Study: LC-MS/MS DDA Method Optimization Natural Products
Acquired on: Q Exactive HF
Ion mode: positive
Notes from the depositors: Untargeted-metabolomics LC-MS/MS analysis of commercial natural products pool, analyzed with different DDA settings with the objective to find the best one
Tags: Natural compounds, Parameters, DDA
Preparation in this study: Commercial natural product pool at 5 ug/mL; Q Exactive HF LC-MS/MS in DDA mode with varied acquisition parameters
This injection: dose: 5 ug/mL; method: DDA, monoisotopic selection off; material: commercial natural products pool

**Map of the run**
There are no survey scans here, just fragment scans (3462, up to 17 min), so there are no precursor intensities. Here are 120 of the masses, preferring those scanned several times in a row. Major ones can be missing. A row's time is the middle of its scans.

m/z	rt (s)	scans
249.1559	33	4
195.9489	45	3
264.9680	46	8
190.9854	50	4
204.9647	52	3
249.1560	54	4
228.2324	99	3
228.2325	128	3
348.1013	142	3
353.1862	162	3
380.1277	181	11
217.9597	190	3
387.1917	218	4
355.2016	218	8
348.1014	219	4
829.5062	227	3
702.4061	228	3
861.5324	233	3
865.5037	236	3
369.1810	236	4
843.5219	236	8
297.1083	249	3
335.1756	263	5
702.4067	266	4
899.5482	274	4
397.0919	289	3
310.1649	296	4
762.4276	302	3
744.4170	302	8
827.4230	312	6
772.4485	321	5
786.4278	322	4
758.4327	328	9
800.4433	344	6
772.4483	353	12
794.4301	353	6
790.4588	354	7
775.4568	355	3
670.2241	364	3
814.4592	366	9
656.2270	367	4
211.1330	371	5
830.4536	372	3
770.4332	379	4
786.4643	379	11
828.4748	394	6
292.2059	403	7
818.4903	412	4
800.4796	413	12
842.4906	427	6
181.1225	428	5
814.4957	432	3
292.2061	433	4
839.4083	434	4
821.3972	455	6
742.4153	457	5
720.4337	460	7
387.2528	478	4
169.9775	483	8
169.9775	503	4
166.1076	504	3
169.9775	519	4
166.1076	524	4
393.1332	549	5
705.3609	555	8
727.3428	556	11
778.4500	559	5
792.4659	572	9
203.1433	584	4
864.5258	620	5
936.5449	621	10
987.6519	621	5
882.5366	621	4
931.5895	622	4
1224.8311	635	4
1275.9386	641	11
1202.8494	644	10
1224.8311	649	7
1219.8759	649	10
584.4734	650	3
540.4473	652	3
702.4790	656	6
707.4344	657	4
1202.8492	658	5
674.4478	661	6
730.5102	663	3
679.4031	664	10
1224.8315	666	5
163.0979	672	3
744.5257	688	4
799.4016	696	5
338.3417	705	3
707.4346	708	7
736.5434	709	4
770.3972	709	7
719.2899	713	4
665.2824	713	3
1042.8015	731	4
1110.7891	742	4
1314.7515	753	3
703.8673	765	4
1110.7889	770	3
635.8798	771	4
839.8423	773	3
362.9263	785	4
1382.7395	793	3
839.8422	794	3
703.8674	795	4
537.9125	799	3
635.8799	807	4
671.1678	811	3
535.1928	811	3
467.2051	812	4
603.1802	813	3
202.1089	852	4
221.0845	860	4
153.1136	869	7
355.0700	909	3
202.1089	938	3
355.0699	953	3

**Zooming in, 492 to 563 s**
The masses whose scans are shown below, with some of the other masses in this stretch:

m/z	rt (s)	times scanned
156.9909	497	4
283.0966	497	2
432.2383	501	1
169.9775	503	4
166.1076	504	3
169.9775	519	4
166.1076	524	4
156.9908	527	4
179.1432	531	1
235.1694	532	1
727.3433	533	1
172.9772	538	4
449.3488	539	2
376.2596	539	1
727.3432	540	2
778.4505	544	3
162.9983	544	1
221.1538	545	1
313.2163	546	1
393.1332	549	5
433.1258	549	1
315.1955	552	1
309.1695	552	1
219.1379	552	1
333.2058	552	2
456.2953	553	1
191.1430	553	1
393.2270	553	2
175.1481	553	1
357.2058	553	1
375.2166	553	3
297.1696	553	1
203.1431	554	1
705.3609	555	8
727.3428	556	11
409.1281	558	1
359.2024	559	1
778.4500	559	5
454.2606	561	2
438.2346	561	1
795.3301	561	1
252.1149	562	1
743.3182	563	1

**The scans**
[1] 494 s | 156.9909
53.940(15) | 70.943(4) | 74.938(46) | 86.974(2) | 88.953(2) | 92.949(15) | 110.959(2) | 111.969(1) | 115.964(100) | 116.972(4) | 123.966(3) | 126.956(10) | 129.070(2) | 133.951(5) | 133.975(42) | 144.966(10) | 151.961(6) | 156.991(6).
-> Reads as inorganic or metal-containing ion.

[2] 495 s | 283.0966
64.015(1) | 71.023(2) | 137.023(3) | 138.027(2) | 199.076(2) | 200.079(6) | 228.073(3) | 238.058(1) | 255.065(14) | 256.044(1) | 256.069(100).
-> Likely formula C17H14O4 ([M+H]+, ion C17H15O4+). Much of the strong signal is not assigned to this ion.

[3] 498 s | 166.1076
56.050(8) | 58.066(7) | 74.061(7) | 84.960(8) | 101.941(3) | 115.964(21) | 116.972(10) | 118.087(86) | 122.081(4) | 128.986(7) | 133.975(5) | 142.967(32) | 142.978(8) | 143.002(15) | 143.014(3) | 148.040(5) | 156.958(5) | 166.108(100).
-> The ion is C6H16NO4+.
Structure candidates for C6H15NO4 [M+H]+, most likely first: 2-hydroxy-N,N-bis(2-hydroxyethyl)ethanamine oxide, [O-][N+](CCO)(CCO)CCO: 0.48; something else: 0.52
Fragment ions: 166.108 C6H16NO4+ precursor; 122.081 C4H12NO3+ (loss of C2H4O); 118.087 C5H12NO2+ (loss of CH4O2); 74.061 C3H8NO+ (loss of C3H8O3); 58.066 C3H8N+; 56.050 C3H6N+

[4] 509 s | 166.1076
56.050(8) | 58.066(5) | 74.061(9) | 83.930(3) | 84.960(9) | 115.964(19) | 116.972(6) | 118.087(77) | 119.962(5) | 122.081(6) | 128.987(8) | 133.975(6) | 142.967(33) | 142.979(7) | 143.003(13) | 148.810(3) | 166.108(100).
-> The ion is C6H16NO4+.
Structure candidates for C6H15NO4 [M+H]+, most likely first: 2-hydroxy-N,N-bis(2-hydroxyethyl)ethanamine oxide, [O-][N+](CCO)(CCO)CCO: 0.48; something else: 0.52
Fragment ions: 166.108 C6H16NO4+ precursor; 122.081 C4H12NO3+ (loss of C2H4O); 118.087 C5H12NO2+ (loss of CH4O2); 74.061 C3H8NO+ (loss of C3H8O3); 58.066 C3H8N+; 56.050 C3H6N+

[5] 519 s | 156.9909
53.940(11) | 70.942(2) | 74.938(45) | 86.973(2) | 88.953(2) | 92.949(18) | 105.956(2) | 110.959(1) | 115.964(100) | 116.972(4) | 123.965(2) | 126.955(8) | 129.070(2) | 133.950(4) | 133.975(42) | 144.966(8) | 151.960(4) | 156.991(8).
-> Reads as inorganic or metal-containing ion.

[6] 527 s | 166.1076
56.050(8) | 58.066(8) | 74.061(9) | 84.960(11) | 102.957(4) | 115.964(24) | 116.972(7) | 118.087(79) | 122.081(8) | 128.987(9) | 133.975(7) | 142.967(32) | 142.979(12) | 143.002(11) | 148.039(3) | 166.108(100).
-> The ion is C6H16NO4+.
Structure candidates for C6H15NO4 [M+H]+, most likely first: 2-hydroxy-N,N-bis(2-hydroxyethyl)ethanamine oxide, [O-][N+](CCO)(CCO)CCO: 0.48; something else: 0.52
Fragment ions: 166.108 C6H16NO4+ precursor; 122.081 C4H12NO3+ (loss of C2H4O); 118.087 C5H12NO2+ (loss of CH4O2); 74.061 C3H8NO+ (loss of C3H8O3); 58.066 C3H8N+; 56.050 C3H6N+

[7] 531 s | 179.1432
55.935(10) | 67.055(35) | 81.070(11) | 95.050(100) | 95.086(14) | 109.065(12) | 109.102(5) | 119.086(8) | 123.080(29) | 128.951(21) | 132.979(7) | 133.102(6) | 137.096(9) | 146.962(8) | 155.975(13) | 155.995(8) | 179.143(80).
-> The ion is C12H19O+.
Structure candidates for C12H18O [M+H]+, most likely first: CCCCCCCC1=CC=CC1=O (in silico): 0.07; 3a,7,7-trimethyl-4,5,6,7a-tetrahydroinden-1-one, CC1(C)CCCC2(C)C=CC(=O)C12: 0.03; something else: 0.90
Fragment ions: 179.143 C12H19O+ precursor; 137.096 C9H13O+ (loss of C3H6); 133.102 C10H13+ (loss of C2H6O); 123.080 C8H11O+ (loss of C4H8); 119.086 C9H11+ (loss of C3H8O); 109.102 C8H13+ (loss of C4H6O); 109.065 C7H9O+ (loss of C5H10); 95.086 C7H11+ (loss of C5H8O); 95.050 C6H7O+ (loss of C6H12); 81.070 C6H9+ (loss of C6H10O); 67.055 C5H7+

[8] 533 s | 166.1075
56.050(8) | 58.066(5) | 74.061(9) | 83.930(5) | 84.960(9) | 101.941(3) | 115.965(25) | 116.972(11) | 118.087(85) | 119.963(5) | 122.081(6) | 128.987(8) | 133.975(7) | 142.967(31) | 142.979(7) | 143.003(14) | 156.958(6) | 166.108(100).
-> The ion is C6H16NO4+.
Structure candidates for C6H15NO4 [M+H]+, most likely first: 2-hydroxy-N,N-bis(2-hydroxyethyl)ethanamine oxide, [O-][N+](CCO)(CCO)CCO: 0.48; something else: 0.52
Fragment ions: 166.108 C6H16NO4+ precursor; 122.081 C4H12NO3+ (loss of C2H4O); 118.087 C5H12NO2+ (loss of CH4O2); 74.061 C3H8NO+ (loss of C3H8O3); 58.066 C3H8N+; 56.050 C3H6N+

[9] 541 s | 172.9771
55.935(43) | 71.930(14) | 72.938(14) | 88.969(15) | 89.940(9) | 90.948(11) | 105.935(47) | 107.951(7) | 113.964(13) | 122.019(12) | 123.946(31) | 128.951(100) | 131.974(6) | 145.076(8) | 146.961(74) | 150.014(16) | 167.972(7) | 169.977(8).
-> Reads as inorganic or metal-containing ion.

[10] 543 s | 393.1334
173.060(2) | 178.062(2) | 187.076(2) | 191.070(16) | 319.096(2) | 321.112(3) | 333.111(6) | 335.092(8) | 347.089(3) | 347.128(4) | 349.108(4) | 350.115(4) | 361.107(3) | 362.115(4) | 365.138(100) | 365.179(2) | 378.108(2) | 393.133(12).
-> [M+H-H2O]+ of Tephrosin (C23H22O7); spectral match. COc1cc2c(cc1OC)C1(O)C(=O)c3ccc4c(c3OC1CO2)C=CC(C)(C)O4 The isomer [IIN-based: Match] (C=C(C)C1Cc2c(ccc3c2OC2COc4cc(OC)c(OC)cc4C2(O)C3=O)O1) fits about as well. (Phenylpropanoids and polyketides / Isoflavonoids).
Fragment ions: 393.133 C23H21O6+ precursor; 365.138 C22H21O5+ (loss of CO); 361.107 C22H17O5+ (loss of CH4O); 349.108 C21H17O5+ (loss of C2H4O); 347.128 C22H19O4+ (loss of CH2O2); 335.092 C20H15O5+ (loss of C3H6O); 321.112 C20H17O4+ (loss of C3H4O2); 191.070 C11H11O3+; 187.076 C12H11O2+; 173.060 C11H9O2+

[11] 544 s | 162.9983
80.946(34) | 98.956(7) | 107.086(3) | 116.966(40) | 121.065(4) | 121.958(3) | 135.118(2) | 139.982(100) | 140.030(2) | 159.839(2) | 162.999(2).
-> Reads as inorganic or metal-containing ion.

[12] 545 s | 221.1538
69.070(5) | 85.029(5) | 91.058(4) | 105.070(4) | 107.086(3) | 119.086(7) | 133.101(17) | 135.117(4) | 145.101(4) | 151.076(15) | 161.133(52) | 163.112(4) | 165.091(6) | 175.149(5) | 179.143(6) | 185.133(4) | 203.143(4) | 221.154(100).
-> The ion is C14H21O2+.
Fragment ions: 221.154 C14H21O2+ precursor; 203.143 C14H19O+ (loss of H2O); 185.133 C14H17+ (loss of 2 H2O); 179.143 C12H19O+ (loss of C2H2O); 175.149 C13H19+ (loss of CH2O2); 165.091 C10H13O2+ (loss of C4H8); 163.112 C11H15O+ (loss of C3H6O); 161.133 C12H17+ (loss of C2H4O2); 151.076 C9H11O2+ (loss of C5H10); 145.101 C11H13+ (loss of C3H8O2); 135.117 C10H15+ (loss of C4H6O2); 133.101 C10H13+ (loss of C4H8O2); 119.086 C9H11+; 107.086 C8H11+; 105.070 C8H9+; 85.029 C4H5O2+; 69.070 C5H9+

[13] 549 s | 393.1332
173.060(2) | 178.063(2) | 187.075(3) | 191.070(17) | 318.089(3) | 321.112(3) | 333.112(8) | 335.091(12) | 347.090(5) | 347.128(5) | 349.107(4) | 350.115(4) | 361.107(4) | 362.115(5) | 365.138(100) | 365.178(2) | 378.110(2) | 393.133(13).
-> Neutral formula C23H22O7 ([M+H-H2O]+); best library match Tephrosin, SMILES CC1(C)C=Cc2c(ccc3c2OC2COc4cc(OC)c(OC)cc4C2(O)C3=O)O1. Could also be Sarcolobine (COc1cc2c(cc1OC)C1(O)C(=O)c3ccc4c(c3OC1CO2)C1C(O4)C1(C)C).
Fragment ions: 393.133 C23H21O6+ precursor; 365.138 C22H21O5+ (loss of CO); 361.107 C22H17O5+ (loss of CH4O); 349.107 C21H17O5+ (loss of C2H4O); 347.128 C22H19O4+ (loss of CH2O2); 335.091 C20H15O5+ (loss of C3H6O); 333.112 C21H17O4+ (loss of C2H4O2); 191.070 C11H11O3+; 187.075 C12H11O2+; 173.060 C11H9O2+

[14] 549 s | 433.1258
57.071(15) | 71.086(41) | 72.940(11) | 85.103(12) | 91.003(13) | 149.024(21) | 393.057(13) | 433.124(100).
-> Best ion formula, uncertain: C23H22NaO7+. Another ion of the same compound would help confirm this.
Fragment ions: 433.124 C23H22NaO7+ precursor; 149.024 C8H5O3+; 91.003 C2H3O4+; 71.086 C5H11+; 57.071 C4H9+

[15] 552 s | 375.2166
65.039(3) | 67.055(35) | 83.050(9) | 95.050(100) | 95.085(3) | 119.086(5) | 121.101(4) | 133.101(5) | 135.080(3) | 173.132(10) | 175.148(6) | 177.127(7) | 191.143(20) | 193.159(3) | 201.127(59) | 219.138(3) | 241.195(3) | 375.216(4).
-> The ion is C22H31O5+. Class: Prenol lipids.
Fragment ions: 375.216 C22H31O5+ precursor; 201.127 C14H17O+; 191.143 C13H19O+; 177.127 C12H17O+; 175.148 C13H19+; 173.132 C13H17+; 133.101 C10H13+; 119.086 C9H11+; 95.050 C6H7O+; 83.050 C5H7O+; 67.055 C5H7+

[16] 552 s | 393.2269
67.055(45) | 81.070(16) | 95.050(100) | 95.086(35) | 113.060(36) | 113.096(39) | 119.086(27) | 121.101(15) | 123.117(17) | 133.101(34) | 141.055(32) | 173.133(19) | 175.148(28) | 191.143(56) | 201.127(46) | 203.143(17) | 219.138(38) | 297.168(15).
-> Forskolin, C22H34O7, [M+H-H2O]+, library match (level 2). SMILES C=CC1(C)CC(=O)C2(O)C(C)(O1)C(OC(C)=O)C(O)C1C(C)(C)CCC(O)C12C.
Fragment ions: 219.138 C14H19O2+; 203.143 C14H19O+; 201.127 C14H17O+; 191.143 C13H19O+; 175.148 C13H19+; 173.133 C13H17+; 141.055 C7H9O3+; 133.101 C10H13+; 123.117 C9H15+; 121.101 C9H13+; 119.086 C9H11+; 113.096 C7H13O+; 113.060 C6H9O2+; 95.086 C7H11+; 95.050 C6H7O+; 81.070 C6H9+; 67.055 C5H7+

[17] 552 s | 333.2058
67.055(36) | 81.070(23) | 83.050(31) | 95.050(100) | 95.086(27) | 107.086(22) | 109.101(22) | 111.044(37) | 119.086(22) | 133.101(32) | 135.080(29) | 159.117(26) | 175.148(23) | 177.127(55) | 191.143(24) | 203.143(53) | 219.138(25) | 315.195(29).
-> The ion is C20H29O4+.
Fragment ions: 315.195 C20H27O3+ (loss of H2O); 219.138 C14H19O2+; 203.143 C14H19O+; 191.143 C13H19O+; 177.127 C12H17O+; 175.148 C13H19+; 159.117 C12H15+; 135.080 C9H11O+; 133.101 C10H13+; 119.086 C9H11+; 111.044 C6H7O2+; 109.101 C8H13+; 107.086 C8H11+; 95.086 C7H11+; 95.050 C6H7O+; 83.050 C5H7O+; 81.070 C6H9+; 67.055 C5H7+

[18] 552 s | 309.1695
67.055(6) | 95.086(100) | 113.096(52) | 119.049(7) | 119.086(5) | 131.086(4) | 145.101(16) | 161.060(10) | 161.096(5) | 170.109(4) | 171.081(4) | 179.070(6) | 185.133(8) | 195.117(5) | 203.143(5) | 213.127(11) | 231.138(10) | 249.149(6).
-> Likely formula C17H24O5 ([M+H]+, ion C17H25O5+).
Fragment ions: 249.149 C15H21O3+ (loss of C2H4O2); 231.138 C15H19O2+ (loss of C2H6O3); 213.127 C15H17O+; 203.143 C14H19O+; 195.117 C15H15+; 185.133 C14H17+; 179.070 C10H11O3+; 161.096 C11H13O+; 161.060 C10H9O2+; 145.101 C11H13+; 131.086 C10H11+; 119.086 C9H11+; 119.049 C8H7O+; 113.096 C7H13O+; 95.086 C7H11+; 67.055 C5H7+

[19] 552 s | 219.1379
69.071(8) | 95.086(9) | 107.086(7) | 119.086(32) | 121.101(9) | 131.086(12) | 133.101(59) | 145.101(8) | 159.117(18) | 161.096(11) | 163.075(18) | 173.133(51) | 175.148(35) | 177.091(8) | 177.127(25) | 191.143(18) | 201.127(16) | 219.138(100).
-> The ion is C14H19O2+.
Fragment ions: 219.138 C14H19O2+ precursor; 201.127 C14H17O+ (loss of H2O); 191.143 C13H19O+ (loss of CO); 177.127 C12H17O+ (loss of C2H2O); 177.091 C11H13O2+ (loss of C3H6); 175.148 C13H19+ (loss of CO2); 173.133 C13H17+ (loss of CH2O2); 163.075 C10H11O2+ (loss of C4H8); 161.096 C11H13O+ (loss of C3H6O); 159.117 C12H15+ (loss of C2H4O2); 145.101 C11H13+ (loss of C3H6O2); 133.101 C10H13+ (loss of C4H6O2); 131.086 C10H11+ (loss of C4H8O2); 121.101 C9H13+ (loss of C5H6O2); 119.086 C9H11+; 107.086 C8H11+; 95.086 C7H11+; 69.071 C5H9+

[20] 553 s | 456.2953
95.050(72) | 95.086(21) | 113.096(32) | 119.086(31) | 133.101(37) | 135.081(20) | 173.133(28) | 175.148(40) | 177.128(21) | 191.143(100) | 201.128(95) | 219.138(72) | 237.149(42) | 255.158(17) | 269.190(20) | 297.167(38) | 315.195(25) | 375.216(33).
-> [M+NH4]+ of C24H38O7; a weak lead is C=CC1(C)CC(=O)C2(O)C(C)(O1)C(OC(=O)CCC)C(O)C1C(C)(C)CCC(O)C12C or something close to it. Class: Prenol lipids.
Fragment ions: 237.149 C14H21O3+; 219.138 C14H19O2+; 201.128 C14H17O+; 191.143 C13H19O+; 177.128 C12H17O+; 175.148 C13H19+; 173.133 C13H17+; 135.081 C9H11O+; 133.101 C10H13+; 119.086 C9H11+; 113.096 C7H13O+; 95.086 C7H11+; 95.050 C6H7O+

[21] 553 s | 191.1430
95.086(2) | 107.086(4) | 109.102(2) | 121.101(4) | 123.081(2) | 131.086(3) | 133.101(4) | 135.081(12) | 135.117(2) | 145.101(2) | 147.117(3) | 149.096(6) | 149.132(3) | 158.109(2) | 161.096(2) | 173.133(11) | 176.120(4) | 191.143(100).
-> The ion is C13H19O+.
Fragment ions: 191.143 C13H19O+ precursor; 176.120 C12H16O+•; 173.133 C13H17+ (loss of H2O); 161.096 C11H13O+ (loss of C2H6); 158.109 C12H14+•; 149.132 C11H17+ (loss of C2H2O); 149.096 C10H13O+ (loss of C3H6); 147.117 C11H15+ (loss of C2H4O); 145.101 C11H13+ (loss of C2H6O); 135.117 C10H15+ (loss of C3H4O); 135.081 C9H11O+ (loss of C4H8); 133.101 C10H13+ (loss of C3H6O); 131.086 C10H11+ (loss of C3H8O); 123.081 C8H11O+ (loss of C5H8); 121.101 C9H13+ (loss of C4H6O); 109.102 C8H13+ (loss of C5H6O); 107.086 C8H11+ (loss of C5H8O); 95.086 C7H11+ (loss of C6H8O)

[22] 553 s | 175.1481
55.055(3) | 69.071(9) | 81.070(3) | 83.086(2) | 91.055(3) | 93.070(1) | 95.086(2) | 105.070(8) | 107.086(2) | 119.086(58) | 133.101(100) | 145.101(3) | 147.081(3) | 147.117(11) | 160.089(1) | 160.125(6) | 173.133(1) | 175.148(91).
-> The ion is C13H19+.
Fragment ions: 175.148 C13H19+ precursor; 147.117 C11H15+ (loss of C2H4); 133.101 C10H13+ (loss of C3H6); 119.086 C9H11+ (loss of C4H8); 105.070 C8H9+ (loss of C5H10); 69.071 C5H9+

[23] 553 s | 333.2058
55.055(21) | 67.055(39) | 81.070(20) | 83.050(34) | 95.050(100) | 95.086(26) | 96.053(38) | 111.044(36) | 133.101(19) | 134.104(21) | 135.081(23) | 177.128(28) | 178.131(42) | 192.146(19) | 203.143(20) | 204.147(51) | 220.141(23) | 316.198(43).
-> Likely formula C20H28O4 ([M+H]+, ion C20H29O4+).
Fragment ions: 203.143 C14H19O+; 177.128 C12H17O+; 135.081 C9H11O+; 133.101 C10H13+; 111.044 C6H7O2+; 95.086 C7H11+; 95.050 C6H7O+; 83.050 C5H7O+; 81.070 C6H9+; 67.055 C5H7+; 55.055 C4H7+

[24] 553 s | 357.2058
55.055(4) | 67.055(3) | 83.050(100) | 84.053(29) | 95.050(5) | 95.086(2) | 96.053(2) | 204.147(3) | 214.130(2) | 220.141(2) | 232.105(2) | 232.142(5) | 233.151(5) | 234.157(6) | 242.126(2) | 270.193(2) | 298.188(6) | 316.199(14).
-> Likely formula C22H28O4 ([M+H]+, ion C22H29O4+).
Fragment ions: 95.050 C6H7O+; 83.050 C5H7O+

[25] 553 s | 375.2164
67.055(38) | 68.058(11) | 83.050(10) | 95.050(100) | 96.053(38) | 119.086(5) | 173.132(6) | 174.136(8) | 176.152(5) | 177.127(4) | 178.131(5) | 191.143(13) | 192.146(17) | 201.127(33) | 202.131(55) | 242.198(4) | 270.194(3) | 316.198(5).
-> The ion is C22H31O5+.
Structure candidates for C22H34O7 [M+H-2H2O]+, most likely first: Forskolin, C=CC1(C)CC(=O)C2(O)C(C)(O1)C(OC(C)=O)C(O)C1C(C)(C)CCC(O)C12C: 0.11; something else: 0.89
Fragment ions: 201.127 C14H17O+; 191.143 C13H19O+; 173.132 C13H17+; 119.086 C9H11+; 95.050 C6H7O+; 83.050 C5H7O+; 67.055 C5H7+

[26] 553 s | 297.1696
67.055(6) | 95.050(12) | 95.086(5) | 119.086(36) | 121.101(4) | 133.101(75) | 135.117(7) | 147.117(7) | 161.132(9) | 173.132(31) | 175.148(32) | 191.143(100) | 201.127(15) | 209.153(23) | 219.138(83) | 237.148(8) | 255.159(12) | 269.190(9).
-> The ion is C16H25O5+.
Fragment ions: 255.159 C14H23O4+ (loss of C2H2O); 237.148 C14H21O3+ (loss of C2H4O2); 219.138 C14H19O2+ (loss of C2H6O3); 209.153 C13H21O2+ (loss of C3H4O3); 201.127 C14H17O+; 191.143 C13H19O+; 175.148 C13H19+; 173.132 C13H17+; 161.132 C12H17+; 147.117 C11H15+; 135.117 C10H15+; 133.101 C10H13+; 121.101 C9H13+; 119.086 C9H11+; 95.086 C7H11+; 95.050 C6H7O+; 67.055 C5H7+

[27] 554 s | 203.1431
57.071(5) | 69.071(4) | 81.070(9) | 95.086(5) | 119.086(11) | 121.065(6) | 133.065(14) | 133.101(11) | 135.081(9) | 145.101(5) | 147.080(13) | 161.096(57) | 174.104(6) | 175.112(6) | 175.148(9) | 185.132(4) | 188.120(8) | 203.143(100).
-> The ion is C14H19O+.
Fragment ions: 203.143 C14H19O+ precursor; 188.120 C13H16O+•; 185.132 C14H17+ (loss of H2O); 175.148 C13H19+ (loss of CO); 175.112 C12H15O+ (loss of C2H4); 174.104 C12H14O+•; 161.096 C11H13O+ (loss of C3H6); 147.080 C10H11O+ (loss of C4H8); 145.101 C11H13+ (loss of C3H6O); 135.081 C9H11O+ (loss of C5H8); 133.101 C10H13+ (loss of C4H6O); 133.065 C9H9O+ (loss of C5H10); 121.065 C8H9O+ (loss of C6H10); 119.086 C9H11+ (loss of C5H8O); 95.086 C7H11+; 81.070 C6H9+; 69.071 C5H9+; 57.071 C4H9+

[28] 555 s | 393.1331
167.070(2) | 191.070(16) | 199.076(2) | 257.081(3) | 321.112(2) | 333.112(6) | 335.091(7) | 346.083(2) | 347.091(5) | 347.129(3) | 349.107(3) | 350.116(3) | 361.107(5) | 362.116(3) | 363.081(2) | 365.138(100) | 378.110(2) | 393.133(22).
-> Level 2: Tephrosin | C23H22O7 | [M+H-H2O]+ | O1c2c(ccc3c2C=CC(C)(C)O3)C(=O)C2(O)c3cc(OC)c(OC)cc3OCC12.
Fragment ions: 393.133 C23H21O6+ precursor; 365.138 C22H21O5+ (loss of CO); 361.107 C22H17O5+ (loss of CH4O); 349.107 C21H17O5+ (loss of C2H4O); 347.129 C22H19O4+ (loss of CH2O2); 347.091 C21H15O5+ (loss of C2H6O); 335.091 C20H15O5+ (loss of C3H6O); 333.112 C21H17O4+ (loss of C2H4O2); 321.112 C20H17O4+ (loss of C3H4O2); 257.081 C15H13O4+; 199.076 C13H11O2+; 191.070 C11H11O3+; 167.070 C9H11O3+

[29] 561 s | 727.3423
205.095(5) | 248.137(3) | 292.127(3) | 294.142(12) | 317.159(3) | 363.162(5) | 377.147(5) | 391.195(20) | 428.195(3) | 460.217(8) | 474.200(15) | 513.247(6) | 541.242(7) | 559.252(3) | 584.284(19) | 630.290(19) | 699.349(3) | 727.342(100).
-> [M+Na]+ of C37H48N6O8; a weak lead is Antibiotic A-54556B, CC=CC=CC=CC(=O)NC(Cc1ccccc1)C(=O)NC1COC(=O)C2CCCN2C(=O)C(C)NC(=O)C(C)N(C)C(=O)C2CCCN2C1=O or something close to it. Class: Peptidomimetics.
Fragment ions: 727.342 C37H48N6NaO8+ precursor; 699.349 C36H48N6NaO7+ (loss of CO); 630.290 C32H41N5NaO7+ (loss of C5H7NO); 584.284 C31H39N5NaO5+; 460.217 C20H31N5NaO6+; 363.162 C12H23N6O7+; 317.159 C14H22N4NaO3+; 205.095 C9H14N2NaO2+

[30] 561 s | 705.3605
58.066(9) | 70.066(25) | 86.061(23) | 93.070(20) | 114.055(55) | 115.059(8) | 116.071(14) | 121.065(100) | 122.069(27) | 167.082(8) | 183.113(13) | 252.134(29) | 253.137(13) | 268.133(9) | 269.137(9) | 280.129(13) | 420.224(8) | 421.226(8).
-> Comes out with scan 29, and the two masses fit one molecule, C37H48N6O8, as [M+Na]+ there and [M+H]+ here. [M+H]+ of C37H48N6O8; a weak lead is Antibiotic A-54556B, CC=CC=CC=CC(=O)NC(Cc1ccccc1)C(=O)NC1COC(=O)C2CCCN2C(=O)C(C)NC(=O)C(C)N(C)C(=O)C2CCCN2C1=O or something close to it. Class: Peptidomimetics.
Fragment ions: 420.224 C20H30N5O5+; 280.129 C13H18N3O4+; 269.137 C10H17N6O3+; 268.133 C17H18NO2+; 252.134 C12H18N3O3+; 183.113 C9H15N2O2+; 167.082 C8H11N2O2+; 121.065 C8H9O+; 116.071 C5H10NO2+; 114.055 C5H8NO2+; 93.070 C7H9+; 86.061 C4H8NO+; 70.066 C4H8N+; 58.066 C3H8N+

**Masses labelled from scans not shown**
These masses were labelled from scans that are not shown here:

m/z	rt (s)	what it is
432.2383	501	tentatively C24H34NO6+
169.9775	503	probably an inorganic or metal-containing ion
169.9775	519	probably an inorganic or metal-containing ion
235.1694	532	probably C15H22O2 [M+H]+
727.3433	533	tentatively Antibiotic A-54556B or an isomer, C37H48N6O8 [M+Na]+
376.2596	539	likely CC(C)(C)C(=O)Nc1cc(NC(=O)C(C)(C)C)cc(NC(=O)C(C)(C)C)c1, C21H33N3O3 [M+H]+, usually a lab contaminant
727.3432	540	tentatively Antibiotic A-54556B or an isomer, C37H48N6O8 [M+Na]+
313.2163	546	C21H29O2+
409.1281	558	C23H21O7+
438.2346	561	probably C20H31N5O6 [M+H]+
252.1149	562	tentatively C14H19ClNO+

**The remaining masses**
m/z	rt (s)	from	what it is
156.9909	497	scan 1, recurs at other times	probably an inorganic or metal-containing ion (perhaps background, or a peak's tail)
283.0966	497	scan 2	probably C17H14O4 [M+H]+ (the spectrum may be mixed)
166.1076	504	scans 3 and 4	C6H16NO4+
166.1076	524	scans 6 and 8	C6H16NO4+
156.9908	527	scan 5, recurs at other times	probably an inorganic or metal-containing ion (perhaps background, or a peak's tail)
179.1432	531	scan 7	C12H19O+
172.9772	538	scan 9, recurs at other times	probably an inorganic or metal-containing ion (perhaps background, or a peak's tail)
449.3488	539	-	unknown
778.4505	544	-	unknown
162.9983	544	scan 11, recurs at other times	probably an inorganic or metal-containing ion (perhaps background, or a peak's tail)
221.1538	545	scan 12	C14H21O2+
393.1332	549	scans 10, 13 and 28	putatively Tephrosin or an isomer, C23H22O7 [M+H-H2O]+
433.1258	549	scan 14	tentatively C23H22NaO7+
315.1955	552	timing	probably [M+H-H2O]+ of the molecule that gives 333.2058 (C20H28O4)
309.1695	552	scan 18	probably C17H24O5 [M+H]+
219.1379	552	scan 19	C14H19O2+
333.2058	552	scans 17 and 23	probably C20H28O4 [M+H]+
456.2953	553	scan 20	tentatively C=CC1(C)CC(=O)C2(O)C(C)(O1)C(OC(=O)CCC)C(O)C1C(C)(C)CCC(O)C12C or an isomer, C24H38O7 [M+NH4]+
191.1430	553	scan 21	C13H19O+
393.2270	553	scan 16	putatively Forskolin, C22H34O7 [M+H-H2O]+
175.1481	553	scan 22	C13H19+
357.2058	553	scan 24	probably C22H28O4 [M+H]+
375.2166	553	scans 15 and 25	C22H31O5+
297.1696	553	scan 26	C16H25O5+
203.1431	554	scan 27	C14H19O+
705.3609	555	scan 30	tentatively Antibiotic A-54556B or an isomer, C37H48N6O8 [M+H]+
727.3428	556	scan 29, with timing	probably [M+Na]+ of the molecule that gives 705.3609 (tentatively Antibiotic A-54556B or an isomer)
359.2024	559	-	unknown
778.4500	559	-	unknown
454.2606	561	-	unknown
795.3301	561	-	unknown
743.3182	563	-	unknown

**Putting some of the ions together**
- At 552 s, 2 masses probably come from one molecule, C20H28O4: 333.2058 [M+H]+ and 315.1955 [M+H-H2O]+.
- At 555 s, 2 masses probably come from one molecule, tentatively Antibiotic A-54556B or an isomer (C37H48N6O8): 705.3609 [M+H]+ and 727.3428 [M+Na]+.